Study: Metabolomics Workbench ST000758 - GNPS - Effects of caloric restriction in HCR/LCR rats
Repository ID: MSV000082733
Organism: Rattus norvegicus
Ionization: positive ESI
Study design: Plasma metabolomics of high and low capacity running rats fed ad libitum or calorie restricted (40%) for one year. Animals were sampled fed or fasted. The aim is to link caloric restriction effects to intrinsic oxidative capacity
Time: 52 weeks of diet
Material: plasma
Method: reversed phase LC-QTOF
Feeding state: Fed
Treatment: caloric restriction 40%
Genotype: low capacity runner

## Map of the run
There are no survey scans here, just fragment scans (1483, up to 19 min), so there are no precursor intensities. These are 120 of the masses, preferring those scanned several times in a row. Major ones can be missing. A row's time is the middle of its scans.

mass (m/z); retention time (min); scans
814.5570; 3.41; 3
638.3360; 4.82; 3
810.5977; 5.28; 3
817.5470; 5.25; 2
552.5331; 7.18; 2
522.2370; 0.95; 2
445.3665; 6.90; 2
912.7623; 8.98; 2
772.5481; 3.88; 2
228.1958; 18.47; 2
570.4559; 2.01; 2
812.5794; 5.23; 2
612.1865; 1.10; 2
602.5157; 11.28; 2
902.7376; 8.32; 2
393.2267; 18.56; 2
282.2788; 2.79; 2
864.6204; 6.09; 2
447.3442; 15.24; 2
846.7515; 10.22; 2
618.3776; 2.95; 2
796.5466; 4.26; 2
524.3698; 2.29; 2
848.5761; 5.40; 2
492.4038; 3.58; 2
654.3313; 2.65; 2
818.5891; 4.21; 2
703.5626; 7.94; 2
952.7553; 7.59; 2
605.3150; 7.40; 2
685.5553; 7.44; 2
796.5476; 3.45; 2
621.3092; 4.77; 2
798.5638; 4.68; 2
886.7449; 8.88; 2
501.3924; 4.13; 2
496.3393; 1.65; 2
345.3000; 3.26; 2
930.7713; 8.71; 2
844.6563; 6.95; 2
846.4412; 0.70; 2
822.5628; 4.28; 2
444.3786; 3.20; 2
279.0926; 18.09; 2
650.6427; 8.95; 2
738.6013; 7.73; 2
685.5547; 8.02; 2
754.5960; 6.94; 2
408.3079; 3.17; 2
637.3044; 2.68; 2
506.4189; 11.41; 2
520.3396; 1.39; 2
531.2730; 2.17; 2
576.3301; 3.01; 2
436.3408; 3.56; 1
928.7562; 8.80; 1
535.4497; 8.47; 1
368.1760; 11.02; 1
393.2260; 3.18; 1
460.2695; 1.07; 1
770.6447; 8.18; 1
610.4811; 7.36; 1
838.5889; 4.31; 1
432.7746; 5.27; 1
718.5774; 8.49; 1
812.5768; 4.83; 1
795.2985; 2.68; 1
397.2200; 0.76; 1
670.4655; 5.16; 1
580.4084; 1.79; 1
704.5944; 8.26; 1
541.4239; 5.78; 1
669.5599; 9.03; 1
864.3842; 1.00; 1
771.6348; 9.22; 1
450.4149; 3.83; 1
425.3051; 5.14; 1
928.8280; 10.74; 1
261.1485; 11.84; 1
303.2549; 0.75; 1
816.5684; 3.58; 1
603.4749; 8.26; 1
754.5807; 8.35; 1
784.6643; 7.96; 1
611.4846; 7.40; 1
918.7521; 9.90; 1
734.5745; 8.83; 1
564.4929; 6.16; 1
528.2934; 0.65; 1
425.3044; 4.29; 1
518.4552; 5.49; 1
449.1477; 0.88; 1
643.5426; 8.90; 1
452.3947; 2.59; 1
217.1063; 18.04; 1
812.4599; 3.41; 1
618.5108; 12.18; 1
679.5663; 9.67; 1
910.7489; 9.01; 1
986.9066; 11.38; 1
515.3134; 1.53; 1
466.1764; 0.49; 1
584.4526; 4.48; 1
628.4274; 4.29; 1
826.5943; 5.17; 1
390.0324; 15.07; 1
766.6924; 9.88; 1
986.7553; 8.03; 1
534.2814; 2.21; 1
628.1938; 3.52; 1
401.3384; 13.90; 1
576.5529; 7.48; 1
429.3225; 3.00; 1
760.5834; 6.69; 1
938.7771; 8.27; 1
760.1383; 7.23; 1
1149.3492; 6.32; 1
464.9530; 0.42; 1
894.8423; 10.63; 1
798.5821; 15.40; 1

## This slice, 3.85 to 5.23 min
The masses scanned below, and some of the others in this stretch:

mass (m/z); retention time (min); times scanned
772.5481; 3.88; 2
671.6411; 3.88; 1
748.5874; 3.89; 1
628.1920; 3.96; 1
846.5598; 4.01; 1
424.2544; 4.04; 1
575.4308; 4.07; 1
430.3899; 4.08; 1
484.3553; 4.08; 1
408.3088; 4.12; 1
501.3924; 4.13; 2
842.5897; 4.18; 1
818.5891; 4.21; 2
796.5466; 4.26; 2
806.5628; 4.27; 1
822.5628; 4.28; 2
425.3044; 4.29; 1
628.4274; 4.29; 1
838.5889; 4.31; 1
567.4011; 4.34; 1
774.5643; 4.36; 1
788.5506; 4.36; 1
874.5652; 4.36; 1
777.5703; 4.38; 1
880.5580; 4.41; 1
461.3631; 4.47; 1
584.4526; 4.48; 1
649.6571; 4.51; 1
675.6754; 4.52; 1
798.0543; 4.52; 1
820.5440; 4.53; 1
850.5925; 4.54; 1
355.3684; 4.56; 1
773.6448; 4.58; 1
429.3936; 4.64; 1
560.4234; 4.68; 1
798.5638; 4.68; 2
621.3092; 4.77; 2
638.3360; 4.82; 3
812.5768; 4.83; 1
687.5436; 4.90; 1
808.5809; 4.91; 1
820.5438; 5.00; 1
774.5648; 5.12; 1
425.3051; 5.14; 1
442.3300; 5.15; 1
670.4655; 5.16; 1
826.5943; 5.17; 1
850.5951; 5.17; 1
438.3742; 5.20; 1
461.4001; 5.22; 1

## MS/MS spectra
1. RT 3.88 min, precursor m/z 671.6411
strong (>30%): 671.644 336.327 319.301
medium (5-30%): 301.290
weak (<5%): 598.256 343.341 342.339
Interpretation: The ion is C44H83N2O2+.
Annotated peaks:
  301.290: C22H37+
  319.301: C22H39O+
  336.327: C22H42NO+
  671.644: precursor

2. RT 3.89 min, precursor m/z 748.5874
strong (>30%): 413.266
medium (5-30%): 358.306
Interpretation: Tentative formulas, best first: C41H83NO8P+, score 0.28. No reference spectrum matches.

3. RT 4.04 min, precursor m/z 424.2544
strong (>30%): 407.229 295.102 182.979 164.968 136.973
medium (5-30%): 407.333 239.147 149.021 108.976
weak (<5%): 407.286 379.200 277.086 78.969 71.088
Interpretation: C20H42NO4S2+; most likely C20H38O4S2 as [M+NH4]+. No structure assigned.
Structure candidates for C20H38O4S2 [M+NH4]+, most likely first:
  CCCCC(CC)COC(=O)CSSCC(=O)OCC(CC)CCCC, p=0.29
  CC(C)CCCCCOC(=O)CSSCC(=O)OCCCCCC(C)C, p=0.14
  octyl 2-[(2-octoxy-2-oxoethyl)disulfanyl]acetate, CCCCCCCCOC(=O)CSSCC(=O)OCCCCCCCC, p=0.07
  CCCCC(C)CCOC(=O)CSSCC(=O)OCCC(C)CCCC, p=0.04
  CC(C)CCC(C)COC(=O)CSSCC(=O)OCC(C)CCC(C)C, p=0.03
  something else, p=0.43
Annotated peaks:
  136.973: C3H5O2S2+
  164.968: C4H5O3S2+
  182.979: C4H7O4S2+
  295.102: C12H23O4S2+ (C8H19N lost)
  407.229: C20H39O4S2+ (NH3 lost)

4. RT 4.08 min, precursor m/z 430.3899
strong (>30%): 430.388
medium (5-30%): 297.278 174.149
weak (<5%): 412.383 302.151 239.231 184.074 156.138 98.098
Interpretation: C25H52NO4+; most likely C25H51NO4 as [M+H]+. No structure assigned.
Structure candidates for C25H51NO4 [M+H]+, most likely first:
  CCCCCCCCCCCCCCCC(=O)OC(C)CN(CC(C)O)CC(C)O (in silico), p=0.17
  something else, p=0.83
Annotated peaks:
  156.138: C9H18NO+
  174.149: C9H20NO2+
  297.278: C19H37O2+ (C6H15NO2 lost)
  430.388: precursor

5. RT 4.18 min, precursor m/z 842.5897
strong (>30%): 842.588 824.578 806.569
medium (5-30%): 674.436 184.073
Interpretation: Likely the lipid PC 38:4;O2 (C46H84NO10P, [M+H]+). Another ion of the same compound would help confirm this.
Annotated peaks:
  184.073: C5H15NO4P+
  674.436: C35H65NO9P+ (C11H20O lost)
  806.569: C46H81NO8P+ (2 H2O lost)
  824.578: C46H83NO9P+ (H2O lost)
  842.588: precursor

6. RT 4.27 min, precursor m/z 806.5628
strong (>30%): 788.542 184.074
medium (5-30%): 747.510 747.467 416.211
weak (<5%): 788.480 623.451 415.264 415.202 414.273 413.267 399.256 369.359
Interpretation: Elutes with scan 5, and together they fit one molecule, C46H84NO10P, as [M+H]+ there and [M+H-2H2O]+ here. That would make the ion C46H81NO8P+.
Annotated peaks:
  184.074: C5H15NO4P+
  415.202: C24H32O4P+
  788.542: C46H77O8P+•

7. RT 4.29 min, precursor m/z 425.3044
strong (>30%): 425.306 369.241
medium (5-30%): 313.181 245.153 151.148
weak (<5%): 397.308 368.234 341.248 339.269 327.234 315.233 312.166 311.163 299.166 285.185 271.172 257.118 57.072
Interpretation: Ion formula probably C28H41O3+.
Annotated peaks:
  151.148: C11H19+
  245.153: C16H21O2+ (C12H20O lost)
  257.118: C16H17O3+ (C12H24 lost)
  271.172: C18H23O2+ (C10H18O lost)
  285.185: C19H25O2+ (C9H16O lost)
  299.166: C19H23O3+ (C9H18 lost)
  311.163: C20H23O3+ (C8H18 lost)
  313.181: C20H25O3+ (C8H16 lost)
  339.269: C24H35O+ (C4H6O2 lost)
  341.248: C23H33O2+ (C5H8O lost)
  369.241: C24H33O3+ (C4H8 lost)
  425.306: precursor

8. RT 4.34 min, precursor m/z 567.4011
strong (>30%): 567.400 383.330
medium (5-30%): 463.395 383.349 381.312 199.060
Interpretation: Tentatively COCCOC(=O)CCC(=O)OC1CCC2(C)C(=CCC3C2CCC2(C)C(C(C)CCCC(C)C)CCC32)C1 or a related isomer (C34H56O5, [M+Na]+). Another ion of the same compound would help confirm this.
Annotated peaks:
  199.060: C9H11O5+
  381.312: C25H42NaO+ (C9H14O4 lost)
  567.400: precursor

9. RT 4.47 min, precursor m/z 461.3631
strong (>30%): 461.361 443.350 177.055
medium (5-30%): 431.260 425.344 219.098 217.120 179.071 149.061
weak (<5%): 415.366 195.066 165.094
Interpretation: The ion is C29H49O4+.
Structure candidates for C29H48O4 [M+H]+, most likely first:
  Cc1c(C)c2c(c(C(=O)O)c1O)CCC(C)(CCCC(C)CCCC(C)CCCC(C)C)O2, p=0.27
  Cc1c(O)c(C)c(C(=O)O)c2c1CCC(C)(CCCC(C)CCCC(C)CCCC(C)C)O2, p=0.23
  Cc1c(O)c(C(=O)O)c(C)c2c1CCC(C)(CCCC(C)CCCC(C)CCCC(C)C)O2 (in silico), p=0.05
  CCCCCCCCCCCCCCCCC1(C)CCc2c(c(C)c(C)c(O)c2C(=O)O)O1, p=0.04
  something else, p=0.41
Annotated peaks:
  177.055: C10H9O3+
  179.071: C10H11O3+
  425.344: C29H45O2+ (2 H2O lost)
  443.350: C29H47O3+ (H2O lost)
  461.361: precursor

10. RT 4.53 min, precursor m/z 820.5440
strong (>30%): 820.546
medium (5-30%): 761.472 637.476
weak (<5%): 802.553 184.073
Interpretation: C44H80NNaO9P+; most likely C44H80NO9P as [M+Na]+. No structure assigned. Likely class: Glycerophospholipids.
Annotated peaks:
  761.472: C41H71NaO9P+ (C3H9N lost)
  820.546: precursor

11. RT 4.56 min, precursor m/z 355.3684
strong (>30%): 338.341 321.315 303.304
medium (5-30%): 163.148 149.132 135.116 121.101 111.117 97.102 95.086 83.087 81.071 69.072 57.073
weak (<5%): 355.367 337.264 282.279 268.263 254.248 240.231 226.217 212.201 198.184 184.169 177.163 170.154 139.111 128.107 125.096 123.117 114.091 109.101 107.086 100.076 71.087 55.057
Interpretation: Ion formula probably C22H47N2O+.
Annotated peaks:
  81.071: C6H9+
  83.087: C6H11+
  95.086: C7H11+
  97.102: C7H13+
  109.101: C8H13+
  111.117: C8H15+
  114.091: C6H12NO+
  121.101: C9H13+
  128.107: C7H14NO+
  135.116: C10H15+
  139.111: C9H15O+
  149.132: C11H17+
  163.148: C12H19+
  338.341: C22H44NO+ (NH3 lost)
  355.367: precursor

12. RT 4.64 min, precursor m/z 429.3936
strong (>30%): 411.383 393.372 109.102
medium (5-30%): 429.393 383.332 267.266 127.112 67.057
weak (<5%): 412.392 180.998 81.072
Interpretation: C26H53O4+; most likely C26H52O4 as [M+H]+. No structure assigned.
Annotated peaks:
  109.102: C8H13+
  127.112: C8H15O+
  393.372: C26H49O2+ (2 H2O lost)
  411.383: C26H51O3+ (H2O lost)
  429.393: precursor

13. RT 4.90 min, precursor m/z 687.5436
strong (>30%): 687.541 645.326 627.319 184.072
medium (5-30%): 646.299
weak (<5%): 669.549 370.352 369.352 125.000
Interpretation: [M+H]+ of SM 33:2;O2, C38H75N2O6P (rule-based lipid annotation).
Annotated peaks:
  369.352: C27H45+
  687.541: precursor

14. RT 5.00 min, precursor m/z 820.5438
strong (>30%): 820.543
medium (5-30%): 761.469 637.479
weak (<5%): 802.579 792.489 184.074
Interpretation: Ion formula probably C44H80NNaO9P+. Another ion of the same compound would help confirm this.

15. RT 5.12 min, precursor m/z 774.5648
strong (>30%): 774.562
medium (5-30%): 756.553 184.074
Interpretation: A weak lead: PS O-36:2, C42H80NO9P, [M+H]+.
Annotated peaks:
  184.074: C5H15NO4P+
  756.553: C42H79NO8P+ (H2O lost)
  774.562: precursor

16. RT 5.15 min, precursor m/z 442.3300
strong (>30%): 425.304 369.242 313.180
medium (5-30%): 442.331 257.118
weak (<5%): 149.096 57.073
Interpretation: The ion is C28H44NO3+.
Annotated peaks:
  257.118: C16H17O3+ (C12H27N lost)
  313.180: C20H25O3+ (C8H19N lost)
  369.242: C24H33O3+ (C4H11N lost)
  425.304: C28H41O3+ (NH3 lost)
  442.331: precursor

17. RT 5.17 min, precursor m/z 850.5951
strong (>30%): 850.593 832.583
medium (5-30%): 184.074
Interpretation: A weak lead: PC 40:6;O, C48H84NO9P, [M+H]+.
Annotated peaks:
  184.074: C5H15NO4P+
  832.583: C48H83NO8P+ (H2O lost)
  850.593: precursor

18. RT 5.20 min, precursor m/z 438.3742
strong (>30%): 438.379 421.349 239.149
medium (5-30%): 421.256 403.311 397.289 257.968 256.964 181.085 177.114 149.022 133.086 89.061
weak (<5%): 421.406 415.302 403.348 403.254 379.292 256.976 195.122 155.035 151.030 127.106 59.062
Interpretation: Losses from the precursor: NH3 to 421.349. Small ions: 89.061 C4H9O2+. No formula scored well. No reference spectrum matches.

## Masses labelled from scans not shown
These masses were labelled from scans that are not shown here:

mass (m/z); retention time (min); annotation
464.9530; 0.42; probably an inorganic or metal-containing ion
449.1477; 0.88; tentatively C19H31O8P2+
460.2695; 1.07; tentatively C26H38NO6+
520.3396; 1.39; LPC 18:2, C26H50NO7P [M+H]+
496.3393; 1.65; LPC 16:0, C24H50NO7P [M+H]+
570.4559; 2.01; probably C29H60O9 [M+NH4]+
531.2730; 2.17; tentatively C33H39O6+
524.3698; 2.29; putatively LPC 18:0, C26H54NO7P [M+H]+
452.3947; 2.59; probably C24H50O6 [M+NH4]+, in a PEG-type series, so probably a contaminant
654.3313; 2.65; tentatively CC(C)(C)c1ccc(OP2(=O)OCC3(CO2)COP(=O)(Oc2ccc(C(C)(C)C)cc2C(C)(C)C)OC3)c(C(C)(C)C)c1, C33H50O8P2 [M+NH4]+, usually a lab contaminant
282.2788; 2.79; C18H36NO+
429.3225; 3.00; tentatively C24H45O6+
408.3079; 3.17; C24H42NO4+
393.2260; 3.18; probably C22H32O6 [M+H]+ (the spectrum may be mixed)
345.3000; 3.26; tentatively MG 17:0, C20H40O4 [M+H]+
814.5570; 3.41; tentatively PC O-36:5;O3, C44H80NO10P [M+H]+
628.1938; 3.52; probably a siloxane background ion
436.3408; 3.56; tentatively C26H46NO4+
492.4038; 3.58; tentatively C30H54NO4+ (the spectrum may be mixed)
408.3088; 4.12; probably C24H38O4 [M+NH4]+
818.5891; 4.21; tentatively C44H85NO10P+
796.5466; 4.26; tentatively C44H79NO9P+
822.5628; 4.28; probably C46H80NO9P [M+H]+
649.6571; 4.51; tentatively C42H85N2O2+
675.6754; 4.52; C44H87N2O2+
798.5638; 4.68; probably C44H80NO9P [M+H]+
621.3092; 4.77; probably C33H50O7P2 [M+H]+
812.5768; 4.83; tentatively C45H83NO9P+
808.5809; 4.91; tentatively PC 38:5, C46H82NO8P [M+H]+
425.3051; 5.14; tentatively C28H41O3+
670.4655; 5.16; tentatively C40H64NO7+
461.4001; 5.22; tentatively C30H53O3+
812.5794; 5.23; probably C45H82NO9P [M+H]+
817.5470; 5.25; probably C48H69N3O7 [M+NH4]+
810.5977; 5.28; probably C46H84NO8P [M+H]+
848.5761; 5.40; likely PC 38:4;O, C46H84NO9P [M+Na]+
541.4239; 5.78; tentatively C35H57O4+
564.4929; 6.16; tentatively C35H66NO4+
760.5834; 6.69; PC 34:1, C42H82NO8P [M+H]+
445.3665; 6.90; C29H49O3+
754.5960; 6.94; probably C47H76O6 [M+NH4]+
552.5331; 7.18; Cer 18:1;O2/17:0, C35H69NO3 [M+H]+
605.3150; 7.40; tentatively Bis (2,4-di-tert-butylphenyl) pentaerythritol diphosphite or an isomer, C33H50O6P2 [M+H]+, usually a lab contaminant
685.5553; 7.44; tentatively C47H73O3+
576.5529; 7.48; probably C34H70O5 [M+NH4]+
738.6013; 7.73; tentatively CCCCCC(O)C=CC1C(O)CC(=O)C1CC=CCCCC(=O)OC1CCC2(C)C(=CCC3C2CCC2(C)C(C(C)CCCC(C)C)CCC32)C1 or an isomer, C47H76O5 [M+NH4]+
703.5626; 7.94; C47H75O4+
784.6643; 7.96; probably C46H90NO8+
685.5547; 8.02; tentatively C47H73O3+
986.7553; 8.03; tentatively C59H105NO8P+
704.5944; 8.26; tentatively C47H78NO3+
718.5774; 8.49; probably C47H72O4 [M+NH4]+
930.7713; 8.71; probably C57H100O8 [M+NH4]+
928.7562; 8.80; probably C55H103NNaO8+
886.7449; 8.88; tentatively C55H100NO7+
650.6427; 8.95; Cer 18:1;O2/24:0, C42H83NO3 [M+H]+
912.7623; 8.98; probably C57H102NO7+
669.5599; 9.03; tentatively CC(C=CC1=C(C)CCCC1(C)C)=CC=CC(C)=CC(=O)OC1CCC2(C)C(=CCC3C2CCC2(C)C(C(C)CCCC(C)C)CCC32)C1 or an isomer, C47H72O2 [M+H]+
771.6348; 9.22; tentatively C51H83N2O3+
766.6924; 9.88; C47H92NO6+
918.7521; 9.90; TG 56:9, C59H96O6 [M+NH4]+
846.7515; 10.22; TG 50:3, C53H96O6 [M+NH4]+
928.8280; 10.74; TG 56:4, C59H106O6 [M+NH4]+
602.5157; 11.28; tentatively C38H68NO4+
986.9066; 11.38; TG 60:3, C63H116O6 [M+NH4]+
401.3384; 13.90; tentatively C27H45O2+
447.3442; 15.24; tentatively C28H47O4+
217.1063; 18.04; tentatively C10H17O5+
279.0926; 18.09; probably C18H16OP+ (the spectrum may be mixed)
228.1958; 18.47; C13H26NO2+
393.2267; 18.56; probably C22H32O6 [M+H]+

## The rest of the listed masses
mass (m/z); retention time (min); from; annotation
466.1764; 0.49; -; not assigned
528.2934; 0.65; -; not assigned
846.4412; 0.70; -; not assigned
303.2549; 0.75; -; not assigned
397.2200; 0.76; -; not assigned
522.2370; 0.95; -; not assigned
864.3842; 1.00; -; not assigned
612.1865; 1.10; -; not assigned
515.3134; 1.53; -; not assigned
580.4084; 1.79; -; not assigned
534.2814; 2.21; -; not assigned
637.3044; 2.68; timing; probably [M+H]+ of the molecule that gives 654.3313 (C33H50O8P2), usually a lab contaminant
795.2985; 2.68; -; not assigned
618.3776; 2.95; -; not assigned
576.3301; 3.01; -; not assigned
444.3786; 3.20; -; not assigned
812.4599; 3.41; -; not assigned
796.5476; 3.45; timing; probably [M+H-H2O]+ of the molecule that gives 814.5570 (tentatively PC O-36:5;O3)
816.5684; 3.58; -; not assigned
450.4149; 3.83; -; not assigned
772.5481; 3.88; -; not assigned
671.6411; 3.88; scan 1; C44H83N2O2+
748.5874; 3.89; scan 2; not assigned
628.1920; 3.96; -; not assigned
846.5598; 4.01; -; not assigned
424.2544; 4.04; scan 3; probably C20H38O4S2 [M+NH4]+
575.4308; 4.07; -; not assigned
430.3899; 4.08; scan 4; probably C25H51NO4 [M+H]+
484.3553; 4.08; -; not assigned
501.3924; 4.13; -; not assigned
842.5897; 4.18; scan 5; likely PC 38:4;O2, C46H84NO10P [M+H]+
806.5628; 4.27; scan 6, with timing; probably [M+H-2H2O]+ of the molecule that gives 842.5897 (likely PC 38:4;O2)
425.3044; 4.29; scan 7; tentatively C28H41O3+
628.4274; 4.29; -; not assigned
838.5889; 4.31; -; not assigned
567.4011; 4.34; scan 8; tentatively COCCOC(=O)CCC(=O)OC1CCC2(C)C(=CCC3C2CCC2(C)C(C(C)CCCC(C)C)CCC32)C1 or an isomer, C34H56O5 [M+Na]+
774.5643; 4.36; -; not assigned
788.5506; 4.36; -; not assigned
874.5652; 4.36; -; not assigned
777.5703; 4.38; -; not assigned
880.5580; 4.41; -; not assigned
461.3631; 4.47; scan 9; C29H49O4+
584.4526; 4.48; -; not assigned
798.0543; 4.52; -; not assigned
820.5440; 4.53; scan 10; probably C44H80NO9P [M+Na]+
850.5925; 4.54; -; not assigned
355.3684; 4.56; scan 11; tentatively C22H47N2O+
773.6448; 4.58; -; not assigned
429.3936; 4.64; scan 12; probably C26H52O4 [M+H]+
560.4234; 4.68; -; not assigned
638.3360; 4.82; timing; probably [M+NH4]+ of the molecule that gives 621.3092 (C33H50O7P2)
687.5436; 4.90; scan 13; SM 33:2;O2, C38H75N2O6P [M+H]+
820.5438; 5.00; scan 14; tentatively C44H80NNaO9P+
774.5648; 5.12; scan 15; tentatively PS O-36:2, C42H80NO9P [M+H]+
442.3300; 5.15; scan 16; C28H44NO3+
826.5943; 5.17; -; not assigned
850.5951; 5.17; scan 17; tentatively PC 40:6;O, C48H84NO9P [M+H]+
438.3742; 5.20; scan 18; not assigned
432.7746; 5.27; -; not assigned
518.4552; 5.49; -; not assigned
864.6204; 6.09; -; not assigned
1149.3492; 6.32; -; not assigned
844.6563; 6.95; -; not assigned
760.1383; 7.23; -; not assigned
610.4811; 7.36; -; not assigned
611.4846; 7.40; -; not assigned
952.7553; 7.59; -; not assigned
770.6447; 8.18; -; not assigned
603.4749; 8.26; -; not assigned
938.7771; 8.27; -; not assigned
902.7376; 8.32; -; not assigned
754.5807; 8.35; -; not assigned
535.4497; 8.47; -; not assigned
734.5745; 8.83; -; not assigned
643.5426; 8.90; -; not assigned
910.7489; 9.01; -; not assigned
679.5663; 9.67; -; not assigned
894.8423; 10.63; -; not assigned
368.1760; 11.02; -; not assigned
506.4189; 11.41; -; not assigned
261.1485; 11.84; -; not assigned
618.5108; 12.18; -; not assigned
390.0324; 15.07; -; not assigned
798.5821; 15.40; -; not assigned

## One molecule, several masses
- At 2.65 min, 2 masses probably come from one molecule, tentatively CC(C)(C)c1ccc(OP2(=O)OCC3(CO2)COP(=O)(Oc2ccc(C(C)(C)C)cc2C(C)(C)C)OC3)c(C(C)(C)C)c1 (C33H50O8P2), usually a lab contaminant: 654.3313 [M+NH4]+ and 637.3044 [M+H]+.
- At 3.41 min, 2 masses probably come from one molecule, tentatively PC O-36:5;O3 (C44H80NO10P): 814.5570 [M+H]+ and 796.5476 [M+H-H2O]+.
- At 4.18 min, 2 masses probably come from one molecule, likely PC 38:4;O2 (C46H84NO10P): 842.5897 [M+H]+ and 806.5628 [M+H-2H2O]+.
- At 4.77 min, 2 masses probably come from one molecule, C33H50O7P2: 621.3092 [M+H]+ and 638.3360 [M+NH4]+.